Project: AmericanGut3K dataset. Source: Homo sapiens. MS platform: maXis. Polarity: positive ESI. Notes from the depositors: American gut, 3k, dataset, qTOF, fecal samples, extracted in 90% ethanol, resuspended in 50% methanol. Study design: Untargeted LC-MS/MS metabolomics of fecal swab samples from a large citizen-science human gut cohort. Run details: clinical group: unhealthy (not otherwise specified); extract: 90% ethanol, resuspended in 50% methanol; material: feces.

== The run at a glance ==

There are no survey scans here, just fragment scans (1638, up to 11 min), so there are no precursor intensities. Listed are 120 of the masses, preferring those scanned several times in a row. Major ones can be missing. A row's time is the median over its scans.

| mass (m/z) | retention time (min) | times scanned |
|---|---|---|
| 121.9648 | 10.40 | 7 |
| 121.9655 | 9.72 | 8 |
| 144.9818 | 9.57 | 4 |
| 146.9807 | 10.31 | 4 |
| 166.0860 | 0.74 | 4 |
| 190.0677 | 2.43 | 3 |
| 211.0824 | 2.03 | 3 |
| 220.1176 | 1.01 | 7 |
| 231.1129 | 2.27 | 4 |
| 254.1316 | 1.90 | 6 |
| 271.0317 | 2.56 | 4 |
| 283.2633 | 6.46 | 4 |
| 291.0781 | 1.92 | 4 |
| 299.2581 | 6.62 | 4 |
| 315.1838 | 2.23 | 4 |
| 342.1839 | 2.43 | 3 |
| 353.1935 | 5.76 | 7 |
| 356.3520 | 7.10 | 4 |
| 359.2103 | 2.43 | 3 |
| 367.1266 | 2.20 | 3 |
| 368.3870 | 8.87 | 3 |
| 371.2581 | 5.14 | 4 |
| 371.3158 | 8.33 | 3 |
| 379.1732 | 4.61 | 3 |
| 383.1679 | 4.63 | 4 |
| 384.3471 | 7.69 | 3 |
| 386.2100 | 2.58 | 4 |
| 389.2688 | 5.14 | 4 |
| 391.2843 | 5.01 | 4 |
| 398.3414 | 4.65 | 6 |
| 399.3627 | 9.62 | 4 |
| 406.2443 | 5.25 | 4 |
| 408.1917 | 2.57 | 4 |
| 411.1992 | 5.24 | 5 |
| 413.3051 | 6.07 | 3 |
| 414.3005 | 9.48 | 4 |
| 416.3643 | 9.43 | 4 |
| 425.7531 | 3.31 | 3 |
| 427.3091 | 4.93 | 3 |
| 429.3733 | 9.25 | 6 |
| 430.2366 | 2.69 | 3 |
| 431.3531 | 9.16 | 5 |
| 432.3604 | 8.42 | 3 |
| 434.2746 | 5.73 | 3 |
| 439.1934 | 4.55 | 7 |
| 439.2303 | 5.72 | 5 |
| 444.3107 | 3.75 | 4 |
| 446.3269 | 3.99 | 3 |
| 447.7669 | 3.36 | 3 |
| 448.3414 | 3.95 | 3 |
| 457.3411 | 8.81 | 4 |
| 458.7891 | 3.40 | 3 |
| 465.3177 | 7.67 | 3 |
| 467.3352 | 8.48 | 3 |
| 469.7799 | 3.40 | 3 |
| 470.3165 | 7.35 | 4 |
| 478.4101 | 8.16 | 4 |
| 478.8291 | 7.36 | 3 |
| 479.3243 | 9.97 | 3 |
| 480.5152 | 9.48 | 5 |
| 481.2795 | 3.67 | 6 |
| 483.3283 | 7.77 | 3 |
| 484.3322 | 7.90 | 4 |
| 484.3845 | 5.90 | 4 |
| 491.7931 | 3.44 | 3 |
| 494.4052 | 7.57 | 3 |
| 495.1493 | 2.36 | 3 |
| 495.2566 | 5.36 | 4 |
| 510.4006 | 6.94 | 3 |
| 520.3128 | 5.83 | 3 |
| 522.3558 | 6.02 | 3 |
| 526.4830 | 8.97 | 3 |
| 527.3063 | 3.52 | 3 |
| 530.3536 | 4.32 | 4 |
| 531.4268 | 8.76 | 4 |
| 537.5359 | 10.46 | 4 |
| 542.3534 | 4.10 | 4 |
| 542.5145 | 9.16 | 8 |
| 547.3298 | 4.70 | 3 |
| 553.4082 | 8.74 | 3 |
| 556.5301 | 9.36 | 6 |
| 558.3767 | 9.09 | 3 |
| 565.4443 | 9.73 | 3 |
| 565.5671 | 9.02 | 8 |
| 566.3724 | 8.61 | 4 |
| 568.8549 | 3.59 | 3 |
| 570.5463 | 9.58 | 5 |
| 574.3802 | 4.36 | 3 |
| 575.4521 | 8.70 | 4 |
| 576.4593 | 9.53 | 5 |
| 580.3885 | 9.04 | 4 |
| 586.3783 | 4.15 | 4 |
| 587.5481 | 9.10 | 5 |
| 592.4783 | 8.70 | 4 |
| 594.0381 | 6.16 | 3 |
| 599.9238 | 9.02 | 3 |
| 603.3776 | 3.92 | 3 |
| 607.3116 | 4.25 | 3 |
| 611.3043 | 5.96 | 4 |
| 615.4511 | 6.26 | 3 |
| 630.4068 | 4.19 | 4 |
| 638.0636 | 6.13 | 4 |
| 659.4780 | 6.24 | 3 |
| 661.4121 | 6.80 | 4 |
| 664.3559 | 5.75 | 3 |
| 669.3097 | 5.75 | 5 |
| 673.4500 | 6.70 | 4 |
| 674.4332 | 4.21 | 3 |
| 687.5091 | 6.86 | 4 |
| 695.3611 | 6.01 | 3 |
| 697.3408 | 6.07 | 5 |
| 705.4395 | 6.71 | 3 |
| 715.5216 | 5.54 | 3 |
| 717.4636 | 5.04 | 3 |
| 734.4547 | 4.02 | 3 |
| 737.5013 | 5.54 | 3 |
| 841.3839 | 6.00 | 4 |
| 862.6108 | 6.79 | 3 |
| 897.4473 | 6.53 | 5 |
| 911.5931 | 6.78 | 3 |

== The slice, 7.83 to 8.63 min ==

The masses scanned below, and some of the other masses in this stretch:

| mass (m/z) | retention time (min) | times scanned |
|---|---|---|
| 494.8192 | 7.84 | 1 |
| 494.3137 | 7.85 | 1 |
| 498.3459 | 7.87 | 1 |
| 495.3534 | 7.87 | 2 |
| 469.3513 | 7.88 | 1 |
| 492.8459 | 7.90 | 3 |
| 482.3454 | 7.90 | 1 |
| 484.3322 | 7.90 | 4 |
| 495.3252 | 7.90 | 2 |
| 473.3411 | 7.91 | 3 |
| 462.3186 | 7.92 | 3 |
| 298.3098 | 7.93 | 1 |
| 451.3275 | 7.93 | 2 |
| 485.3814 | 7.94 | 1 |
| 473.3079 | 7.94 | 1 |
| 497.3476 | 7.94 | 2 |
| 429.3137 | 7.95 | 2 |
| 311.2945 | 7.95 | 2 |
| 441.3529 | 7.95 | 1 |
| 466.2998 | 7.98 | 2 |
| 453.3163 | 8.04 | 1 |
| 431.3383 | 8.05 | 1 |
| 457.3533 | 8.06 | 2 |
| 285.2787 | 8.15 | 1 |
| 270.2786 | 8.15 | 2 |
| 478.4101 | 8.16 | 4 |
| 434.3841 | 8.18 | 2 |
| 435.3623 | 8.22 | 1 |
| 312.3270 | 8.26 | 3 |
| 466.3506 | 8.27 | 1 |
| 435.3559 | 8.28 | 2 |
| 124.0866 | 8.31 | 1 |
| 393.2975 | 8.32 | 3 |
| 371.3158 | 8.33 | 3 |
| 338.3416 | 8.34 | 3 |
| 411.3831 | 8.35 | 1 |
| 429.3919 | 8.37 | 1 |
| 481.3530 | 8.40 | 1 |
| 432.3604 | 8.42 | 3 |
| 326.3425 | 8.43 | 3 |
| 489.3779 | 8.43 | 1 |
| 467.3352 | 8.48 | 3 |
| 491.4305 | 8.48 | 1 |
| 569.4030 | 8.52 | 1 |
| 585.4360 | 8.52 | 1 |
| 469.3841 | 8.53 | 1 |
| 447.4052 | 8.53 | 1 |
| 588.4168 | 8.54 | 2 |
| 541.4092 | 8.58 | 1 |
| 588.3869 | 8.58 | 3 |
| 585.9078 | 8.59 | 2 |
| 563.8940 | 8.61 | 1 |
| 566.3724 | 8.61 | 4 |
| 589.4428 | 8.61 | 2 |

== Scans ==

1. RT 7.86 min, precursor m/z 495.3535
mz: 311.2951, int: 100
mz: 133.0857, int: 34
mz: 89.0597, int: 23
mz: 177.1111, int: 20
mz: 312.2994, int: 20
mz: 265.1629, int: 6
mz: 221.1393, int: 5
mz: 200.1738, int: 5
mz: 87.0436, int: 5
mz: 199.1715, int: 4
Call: Tentative composition C24H52N2O6P+. This scan alone may not settle the call. Confidence 0.69.
Peak formulas, by exact mass:
m/z 87.0436 C4H7O2+
m/z 311.2951 C20H39O2+

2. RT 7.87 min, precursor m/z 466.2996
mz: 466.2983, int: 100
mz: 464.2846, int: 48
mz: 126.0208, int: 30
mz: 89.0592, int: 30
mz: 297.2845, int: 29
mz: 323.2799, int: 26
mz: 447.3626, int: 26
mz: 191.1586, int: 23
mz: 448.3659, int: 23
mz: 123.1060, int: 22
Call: Tentative composition C26H44NO4S+. This scan alone may not settle the call.

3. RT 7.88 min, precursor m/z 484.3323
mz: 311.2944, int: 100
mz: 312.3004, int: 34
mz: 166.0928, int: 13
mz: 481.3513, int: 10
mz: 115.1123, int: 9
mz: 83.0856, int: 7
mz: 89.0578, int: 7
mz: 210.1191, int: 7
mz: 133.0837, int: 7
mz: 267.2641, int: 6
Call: Low-mass fragments fit 115.1123 C7H15O+, 83.0856 C6H11+. Formula: undetermined. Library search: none.

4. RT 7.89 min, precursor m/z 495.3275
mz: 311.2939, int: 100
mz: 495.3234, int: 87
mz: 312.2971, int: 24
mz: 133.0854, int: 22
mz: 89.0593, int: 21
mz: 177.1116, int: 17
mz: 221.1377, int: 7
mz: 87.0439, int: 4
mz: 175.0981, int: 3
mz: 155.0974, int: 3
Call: Low-mass fragments fit 89.0593 C4H9O2+. Formula: undetermined. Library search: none.

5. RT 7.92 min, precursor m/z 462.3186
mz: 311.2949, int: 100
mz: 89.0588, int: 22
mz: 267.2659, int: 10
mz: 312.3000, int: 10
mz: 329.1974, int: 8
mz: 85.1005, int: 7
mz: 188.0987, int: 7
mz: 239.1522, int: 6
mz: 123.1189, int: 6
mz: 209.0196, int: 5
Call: Tentative composition C27H44NO5+. This scan alone may not settle the call. Confidence 0.78.
Peak formulas, by exact mass:
m/z 85.1005 C6H13+
m/z 311.2949 C20H39O2+
Candidates for C27H40O5 [M+NH4]+, with the chance of each:
0.04 CC1COC2(OC3CC4C5CC(=O)C6CC(O)CCC6(C)C5CCC4(C)C3C2C)C(=O)C1
0.04 CC1CCC2(OC1)OC1CC3C4CCC5CC(O)CCC5(C)C4C(=O)C(=O)C3(C)C1C2C
0.03 CC1COC2(OC3CC4C5CCC6CC(O)CCC6(C)C5CC(=O)C4(C)C3C2C)C(=O)C1
0.89 none of these

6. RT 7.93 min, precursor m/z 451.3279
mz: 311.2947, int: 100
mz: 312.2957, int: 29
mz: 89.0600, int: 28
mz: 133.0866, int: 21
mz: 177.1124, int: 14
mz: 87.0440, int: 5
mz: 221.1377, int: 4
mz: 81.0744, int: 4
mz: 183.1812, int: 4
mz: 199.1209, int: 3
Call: Low-mass fragments fit 89.0600 C4H9O2+. Formula candidates: C23H47O8+, score 0.31. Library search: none.

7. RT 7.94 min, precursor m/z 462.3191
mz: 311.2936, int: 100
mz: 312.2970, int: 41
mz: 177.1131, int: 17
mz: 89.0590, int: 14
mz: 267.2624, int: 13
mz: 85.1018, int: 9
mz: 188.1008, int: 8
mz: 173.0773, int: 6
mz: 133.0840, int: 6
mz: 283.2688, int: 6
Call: Tentative composition C27H44NO5+. This scan alone may not settle the call. Confidence 0.80.
Peak formulas, by exact mass:
m/z 85.1018 C6H13+
m/z 311.2936 C20H39O2+
Candidates for C27H40O5 [M+NH4]+, with the chance of each:
0.10 CC1CCC2(OC1)OC1CC3C4CCC5CC(O)CCC5(C)C4C(=O)C(=O)C3(C)C1C2C
0.08 CC1COC2(OC3CC4C5CCC6CC(O)CCC6(C)C5CC(=O)C4(C)C3C2C)C(=O)C1
0.05 Nummularogenin, CC1CCC2(OC1)OC1CC3C4CCC5CC(O)C(=O)CC5(C)C4CC(=O)C3(C)C1C2C
0.05 Kammogenin, CC1CCC2(OC1)OC1CC3C4CC=C5CC(O)C(O)CC5(C)C4CC(=O)C3(C)C1C2C
0.72 none of these

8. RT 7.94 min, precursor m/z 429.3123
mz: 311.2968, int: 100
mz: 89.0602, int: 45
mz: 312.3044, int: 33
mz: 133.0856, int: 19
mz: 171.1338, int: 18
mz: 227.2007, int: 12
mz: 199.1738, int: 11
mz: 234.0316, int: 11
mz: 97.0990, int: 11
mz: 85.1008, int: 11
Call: Low-mass fragments fit 89.0602 C4H9O2+, 85.1008 C6H13+. Formula: undetermined. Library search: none.

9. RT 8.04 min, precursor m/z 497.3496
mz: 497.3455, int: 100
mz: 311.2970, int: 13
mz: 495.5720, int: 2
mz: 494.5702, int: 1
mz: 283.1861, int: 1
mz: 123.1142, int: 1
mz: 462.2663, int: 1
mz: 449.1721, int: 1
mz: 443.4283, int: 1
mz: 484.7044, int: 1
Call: Tentative composition C28H49O7+. This scan alone may not settle the call.

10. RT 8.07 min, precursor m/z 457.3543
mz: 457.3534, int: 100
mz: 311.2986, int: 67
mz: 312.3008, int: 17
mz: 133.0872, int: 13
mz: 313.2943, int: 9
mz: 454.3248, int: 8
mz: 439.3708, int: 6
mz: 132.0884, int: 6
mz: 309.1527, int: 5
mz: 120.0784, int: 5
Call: Tentative composition C26H49O6+. This scan alone may not settle the call.

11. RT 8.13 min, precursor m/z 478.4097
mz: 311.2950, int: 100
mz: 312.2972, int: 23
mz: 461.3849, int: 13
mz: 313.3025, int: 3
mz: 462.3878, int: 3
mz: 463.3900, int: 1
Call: Ion formula C26H56NO6+; adduct and structure open. Much of the strong signal is not assigned to this ion.

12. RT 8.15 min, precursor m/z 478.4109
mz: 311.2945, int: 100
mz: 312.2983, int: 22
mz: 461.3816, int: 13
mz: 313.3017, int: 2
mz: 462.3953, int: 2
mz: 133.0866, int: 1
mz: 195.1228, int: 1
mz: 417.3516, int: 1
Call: Ion formula C26H56NO6+; adduct and structure open. Much of the strong signal is not assigned to this ion.

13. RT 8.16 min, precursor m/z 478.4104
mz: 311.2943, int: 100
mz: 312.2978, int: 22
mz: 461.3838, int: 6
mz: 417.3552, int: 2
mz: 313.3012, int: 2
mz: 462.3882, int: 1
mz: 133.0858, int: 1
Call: Ion formula C26H56NO6+; adduct and structure open. Much of the strong signal is not assigned to this ion.

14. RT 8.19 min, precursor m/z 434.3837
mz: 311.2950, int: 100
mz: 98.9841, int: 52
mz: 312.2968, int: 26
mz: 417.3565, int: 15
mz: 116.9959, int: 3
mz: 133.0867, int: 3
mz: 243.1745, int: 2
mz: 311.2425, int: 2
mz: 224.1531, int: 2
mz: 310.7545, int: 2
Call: Ion formula C24H52NO5+; adduct and structure open. Much of the strong signal is not assigned to this ion.

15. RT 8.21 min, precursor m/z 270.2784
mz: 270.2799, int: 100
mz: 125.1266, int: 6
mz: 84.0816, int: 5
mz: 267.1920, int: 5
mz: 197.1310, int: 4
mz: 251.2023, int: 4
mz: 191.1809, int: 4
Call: Tentative composition C17H36NO+. This scan alone may not settle the call.

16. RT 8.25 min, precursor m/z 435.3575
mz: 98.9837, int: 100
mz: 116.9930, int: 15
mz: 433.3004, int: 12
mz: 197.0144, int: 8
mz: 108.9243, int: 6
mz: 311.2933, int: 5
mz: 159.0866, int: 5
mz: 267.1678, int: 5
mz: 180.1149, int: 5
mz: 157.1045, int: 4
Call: Tentatively Tris(2-ethylhexyl)phosphate, CCCCC(CC)COP(=O)(OCC(CC)CCCC)OCC(CC)CCCC (C24H51O4P, [M+H]+). Confidence 0.53. Likely class: Organic phosphoric acids and derivatives. This scan alone may not settle the call.
Peak formulas, by exact mass:
m/z 98.9837 H4O4P+
Candidates for C24H51O4P [M+H]+, with the chance of each:
0.53 Tris(2-ethylhexyl)phosphate, CCCCC(CC)COP(=O)(OCC(CC)CCCC)OCC(CC)CCCC
0.06 didodecyl hydrogen phosphate, CCCCCCCCCCCCOP(=O)(O)OCCCCCCCCCCCC
0.41 none of these

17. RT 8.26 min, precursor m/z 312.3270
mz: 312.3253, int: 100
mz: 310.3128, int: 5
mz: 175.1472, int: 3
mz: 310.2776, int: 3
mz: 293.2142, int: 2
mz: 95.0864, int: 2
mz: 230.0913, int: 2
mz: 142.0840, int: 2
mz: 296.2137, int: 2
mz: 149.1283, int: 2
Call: Tentative composition C20H42NO+. This scan alone may not settle the call.

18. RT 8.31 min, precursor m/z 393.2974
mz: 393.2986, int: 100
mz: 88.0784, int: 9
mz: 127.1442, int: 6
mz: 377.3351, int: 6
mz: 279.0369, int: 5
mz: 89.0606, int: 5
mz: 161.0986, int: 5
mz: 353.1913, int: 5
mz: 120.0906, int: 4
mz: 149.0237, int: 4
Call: Tentative composition C24H41O4+. This scan alone may not settle the call.

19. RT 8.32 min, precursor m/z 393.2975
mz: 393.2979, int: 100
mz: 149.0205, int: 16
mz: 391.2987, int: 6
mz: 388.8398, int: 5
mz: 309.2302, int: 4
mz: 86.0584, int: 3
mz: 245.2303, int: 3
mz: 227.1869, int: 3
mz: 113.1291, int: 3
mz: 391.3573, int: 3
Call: Ion formula C22H42NaO4+; adduct and structure open. This scan alone may not settle the call.

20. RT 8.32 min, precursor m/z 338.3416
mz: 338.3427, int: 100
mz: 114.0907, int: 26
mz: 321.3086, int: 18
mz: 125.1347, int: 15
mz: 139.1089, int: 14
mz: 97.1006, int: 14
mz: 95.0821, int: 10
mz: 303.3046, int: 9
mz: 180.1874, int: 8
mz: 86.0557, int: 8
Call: Likely the lipid FA 22:1 amide (C22H43NO, [M+H]+).

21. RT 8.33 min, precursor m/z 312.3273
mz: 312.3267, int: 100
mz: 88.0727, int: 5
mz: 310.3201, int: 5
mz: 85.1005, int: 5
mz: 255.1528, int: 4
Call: Tentative composition C20H42NO+. This scan alone may not settle the call.

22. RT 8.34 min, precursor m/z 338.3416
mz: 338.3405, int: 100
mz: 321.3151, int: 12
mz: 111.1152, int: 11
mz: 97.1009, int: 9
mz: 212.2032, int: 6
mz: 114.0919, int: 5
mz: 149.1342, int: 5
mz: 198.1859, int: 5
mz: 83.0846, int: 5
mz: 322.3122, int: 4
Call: A weak lead: FA 22:1 amide, C22H43NO, [M+H]+.

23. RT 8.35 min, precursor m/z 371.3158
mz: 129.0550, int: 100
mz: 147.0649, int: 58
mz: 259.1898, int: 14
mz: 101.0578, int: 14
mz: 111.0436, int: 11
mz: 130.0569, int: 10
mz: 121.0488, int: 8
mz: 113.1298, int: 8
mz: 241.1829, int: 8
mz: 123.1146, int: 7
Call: Tentatively Di(2-ethylhexyl) adipate, CCCCC(CC)COC(=O)CCCCC(=O)OCC(CC)CCCC (C22H42O4, [M+H]+). Confidence 0.69. Likely class: Fatty Acyls.
Peak formulas, by exact mass:
m/z 111.0436 C6H7O2+
m/z 121.0488 C4H9O4+
m/z 129.0550 C6H9O3+
m/z 147.0649 C6H11O4+
m/z 259.1898 C14H27O4+
Candidates for C22H42O4 [M+H]+, with the chance of each:
0.69 Di(2-ethylhexyl) adipate, CCCCC(CC)COC(=O)CCCCC(=O)OCC(CC)CCCC
0.05 bis(2,2,4-trimethylpentyl) hexanedioate, CC(C)CC(C)(C)COC(=O)CCCCC(=O)OCC(C)(C)CC(C)C
0.04 Dioctyl adipate, CCCCCCCCOC(=O)CCCCC(=O)OCCCCCCCC
0.22 none of these

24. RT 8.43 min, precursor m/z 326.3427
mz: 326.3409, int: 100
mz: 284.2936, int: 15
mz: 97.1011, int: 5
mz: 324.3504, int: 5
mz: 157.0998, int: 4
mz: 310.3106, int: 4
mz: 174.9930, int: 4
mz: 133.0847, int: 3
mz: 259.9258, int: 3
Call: Tentative composition C21H44NO+. Confidence 0.51.
Peak formulas, by exact mass:
m/z 97.1011 C7H13+
m/z 284.2936 C18H38NO+ (loss of C3H6)
m/z 310.3106 C20H40NO+ (loss of CH4)
m/z 326.3409 precursor
Candidates for C21H43NO [M+H]+, with the chance of each:
0.13 N-propan-2-yloctadecanamide, CCCCCCCCCCCCCCCCCC(=O)NC(C)C
0.87 none of these

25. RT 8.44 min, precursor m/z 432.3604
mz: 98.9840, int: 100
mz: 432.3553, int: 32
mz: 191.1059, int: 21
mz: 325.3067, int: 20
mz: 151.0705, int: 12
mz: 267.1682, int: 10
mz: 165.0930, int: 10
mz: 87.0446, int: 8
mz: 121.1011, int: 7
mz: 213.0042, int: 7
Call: Low-mass fragments fit 121.1011 C9H13+, 87.0446 C4H7O2+. Formula: undetermined. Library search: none.

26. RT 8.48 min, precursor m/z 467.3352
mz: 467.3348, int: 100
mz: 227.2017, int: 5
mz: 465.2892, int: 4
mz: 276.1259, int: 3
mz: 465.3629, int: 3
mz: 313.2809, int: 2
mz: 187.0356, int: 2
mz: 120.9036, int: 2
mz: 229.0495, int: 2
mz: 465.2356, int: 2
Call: Tentative composition C27H47O6+. This scan alone may not settle the call.

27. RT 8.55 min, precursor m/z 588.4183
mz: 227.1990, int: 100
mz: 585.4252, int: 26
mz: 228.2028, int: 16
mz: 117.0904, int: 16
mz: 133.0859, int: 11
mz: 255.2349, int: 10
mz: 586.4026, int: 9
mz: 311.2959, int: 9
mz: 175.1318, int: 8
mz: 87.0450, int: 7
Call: Formula: undetermined. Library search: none.

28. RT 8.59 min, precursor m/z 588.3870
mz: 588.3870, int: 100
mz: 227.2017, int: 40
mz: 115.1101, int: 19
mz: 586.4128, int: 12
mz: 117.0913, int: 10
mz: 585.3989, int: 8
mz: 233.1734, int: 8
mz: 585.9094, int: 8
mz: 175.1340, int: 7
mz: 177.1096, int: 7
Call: Low-mass fragments fit 117.0913 C6H13O2+. Formula: undetermined. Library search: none.

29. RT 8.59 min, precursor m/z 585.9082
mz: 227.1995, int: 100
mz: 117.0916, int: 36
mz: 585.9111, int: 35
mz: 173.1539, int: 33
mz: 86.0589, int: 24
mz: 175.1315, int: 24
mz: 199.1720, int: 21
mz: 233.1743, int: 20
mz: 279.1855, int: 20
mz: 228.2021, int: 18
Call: Low-mass fragments fit 173.1539 C10H21O2+, 117.0916 C6H13O2+, 86.0589 C4H8NO+. Formula: undetermined. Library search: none.

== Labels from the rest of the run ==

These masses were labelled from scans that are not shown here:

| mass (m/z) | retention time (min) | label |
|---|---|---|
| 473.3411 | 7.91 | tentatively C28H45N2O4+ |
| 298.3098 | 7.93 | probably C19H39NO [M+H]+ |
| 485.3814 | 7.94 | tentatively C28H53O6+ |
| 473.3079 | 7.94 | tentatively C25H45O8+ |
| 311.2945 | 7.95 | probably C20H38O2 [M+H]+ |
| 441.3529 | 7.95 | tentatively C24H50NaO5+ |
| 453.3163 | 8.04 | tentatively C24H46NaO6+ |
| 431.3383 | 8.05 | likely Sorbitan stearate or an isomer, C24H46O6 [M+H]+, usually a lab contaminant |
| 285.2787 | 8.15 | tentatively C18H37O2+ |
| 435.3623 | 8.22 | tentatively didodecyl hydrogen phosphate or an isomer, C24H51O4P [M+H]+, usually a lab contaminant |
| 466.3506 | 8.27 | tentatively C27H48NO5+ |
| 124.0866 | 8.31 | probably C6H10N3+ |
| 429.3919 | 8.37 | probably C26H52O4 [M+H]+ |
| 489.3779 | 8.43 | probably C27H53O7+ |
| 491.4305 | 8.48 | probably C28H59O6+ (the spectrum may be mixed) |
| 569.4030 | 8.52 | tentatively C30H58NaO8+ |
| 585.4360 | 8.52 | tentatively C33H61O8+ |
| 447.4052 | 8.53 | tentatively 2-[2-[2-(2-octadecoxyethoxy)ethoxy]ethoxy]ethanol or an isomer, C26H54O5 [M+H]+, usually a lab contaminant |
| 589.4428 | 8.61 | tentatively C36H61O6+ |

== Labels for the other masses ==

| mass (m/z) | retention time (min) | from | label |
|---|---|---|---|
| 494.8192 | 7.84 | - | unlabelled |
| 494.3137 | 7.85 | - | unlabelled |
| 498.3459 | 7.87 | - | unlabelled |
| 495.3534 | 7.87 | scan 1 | tentatively C24H52N2O6P+ |
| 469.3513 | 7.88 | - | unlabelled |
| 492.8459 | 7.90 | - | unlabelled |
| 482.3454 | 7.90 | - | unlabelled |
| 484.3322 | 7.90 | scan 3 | unlabelled |
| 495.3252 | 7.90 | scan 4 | unlabelled |
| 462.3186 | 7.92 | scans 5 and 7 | tentatively C27H44NO5+ |
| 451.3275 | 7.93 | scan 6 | unlabelled |
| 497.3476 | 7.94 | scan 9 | tentatively C28H49O7+ |
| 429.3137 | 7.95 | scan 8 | unlabelled |
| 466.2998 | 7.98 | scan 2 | tentatively C26H44NO4S+ |
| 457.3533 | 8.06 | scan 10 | tentatively C26H49O6+ |
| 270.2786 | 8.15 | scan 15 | tentatively C17H36NO+ |
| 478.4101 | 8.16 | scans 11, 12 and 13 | probably C26H56NO6+ (the spectrum may be mixed) |
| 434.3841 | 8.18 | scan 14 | probably C24H52NO5+ (the spectrum may be mixed) |
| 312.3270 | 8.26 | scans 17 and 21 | tentatively C20H42NO+ |
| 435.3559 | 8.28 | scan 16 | tentatively Tris(2-ethylhexyl)phosphate, C24H51O4P [M+H]+, usually a lab contaminant |
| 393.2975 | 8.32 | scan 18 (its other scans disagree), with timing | tentatively C24H41O4+, though it may just be [M+Na]+ of the molecule that gives 371.3158 (tentatively Di(2-ethylhexyl) adipate), usually a lab contaminant |
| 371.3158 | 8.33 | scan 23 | tentatively Di(2-ethylhexyl) adipate, C22H42O4 [M+H]+, usually a lab contaminant |
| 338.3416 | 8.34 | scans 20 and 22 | likely FA 22:1 amide, C22H43NO [M+H]+, usually a lab contaminant |
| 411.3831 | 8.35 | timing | probably [M+H-H2O]+ of the molecule that gives 429.3919 (C26H52O4) |
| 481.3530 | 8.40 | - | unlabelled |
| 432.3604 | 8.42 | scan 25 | unlabelled |
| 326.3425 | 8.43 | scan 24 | tentatively C21H44NO+ |
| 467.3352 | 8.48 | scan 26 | tentatively C27H47O6+ |
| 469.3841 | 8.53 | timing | probably [M+Na]+ of the molecule that gives 447.4052 (C26H54O5), usually a lab contaminant |
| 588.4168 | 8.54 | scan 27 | unlabelled |
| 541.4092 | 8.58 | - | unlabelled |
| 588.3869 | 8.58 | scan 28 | unlabelled |
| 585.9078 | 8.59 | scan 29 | unlabelled |
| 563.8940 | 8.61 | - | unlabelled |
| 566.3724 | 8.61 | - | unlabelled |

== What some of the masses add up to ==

- At 8.37 min, 2 masses probably come from one molecule, C26H52O4: 429.3919 [M+H]+ and 411.3831 [M+H-H2O]+.
- At 8.53 min, 2 masses probably come from one molecule, tentatively 2-[2-[2-(2-octadecoxyethoxy)ethoxy]ethoxy]ethanol or an isomer (C26H54O5), usually a lab contaminant: 447.4052 [M+H]+ and 469.3841 [M+Na]+.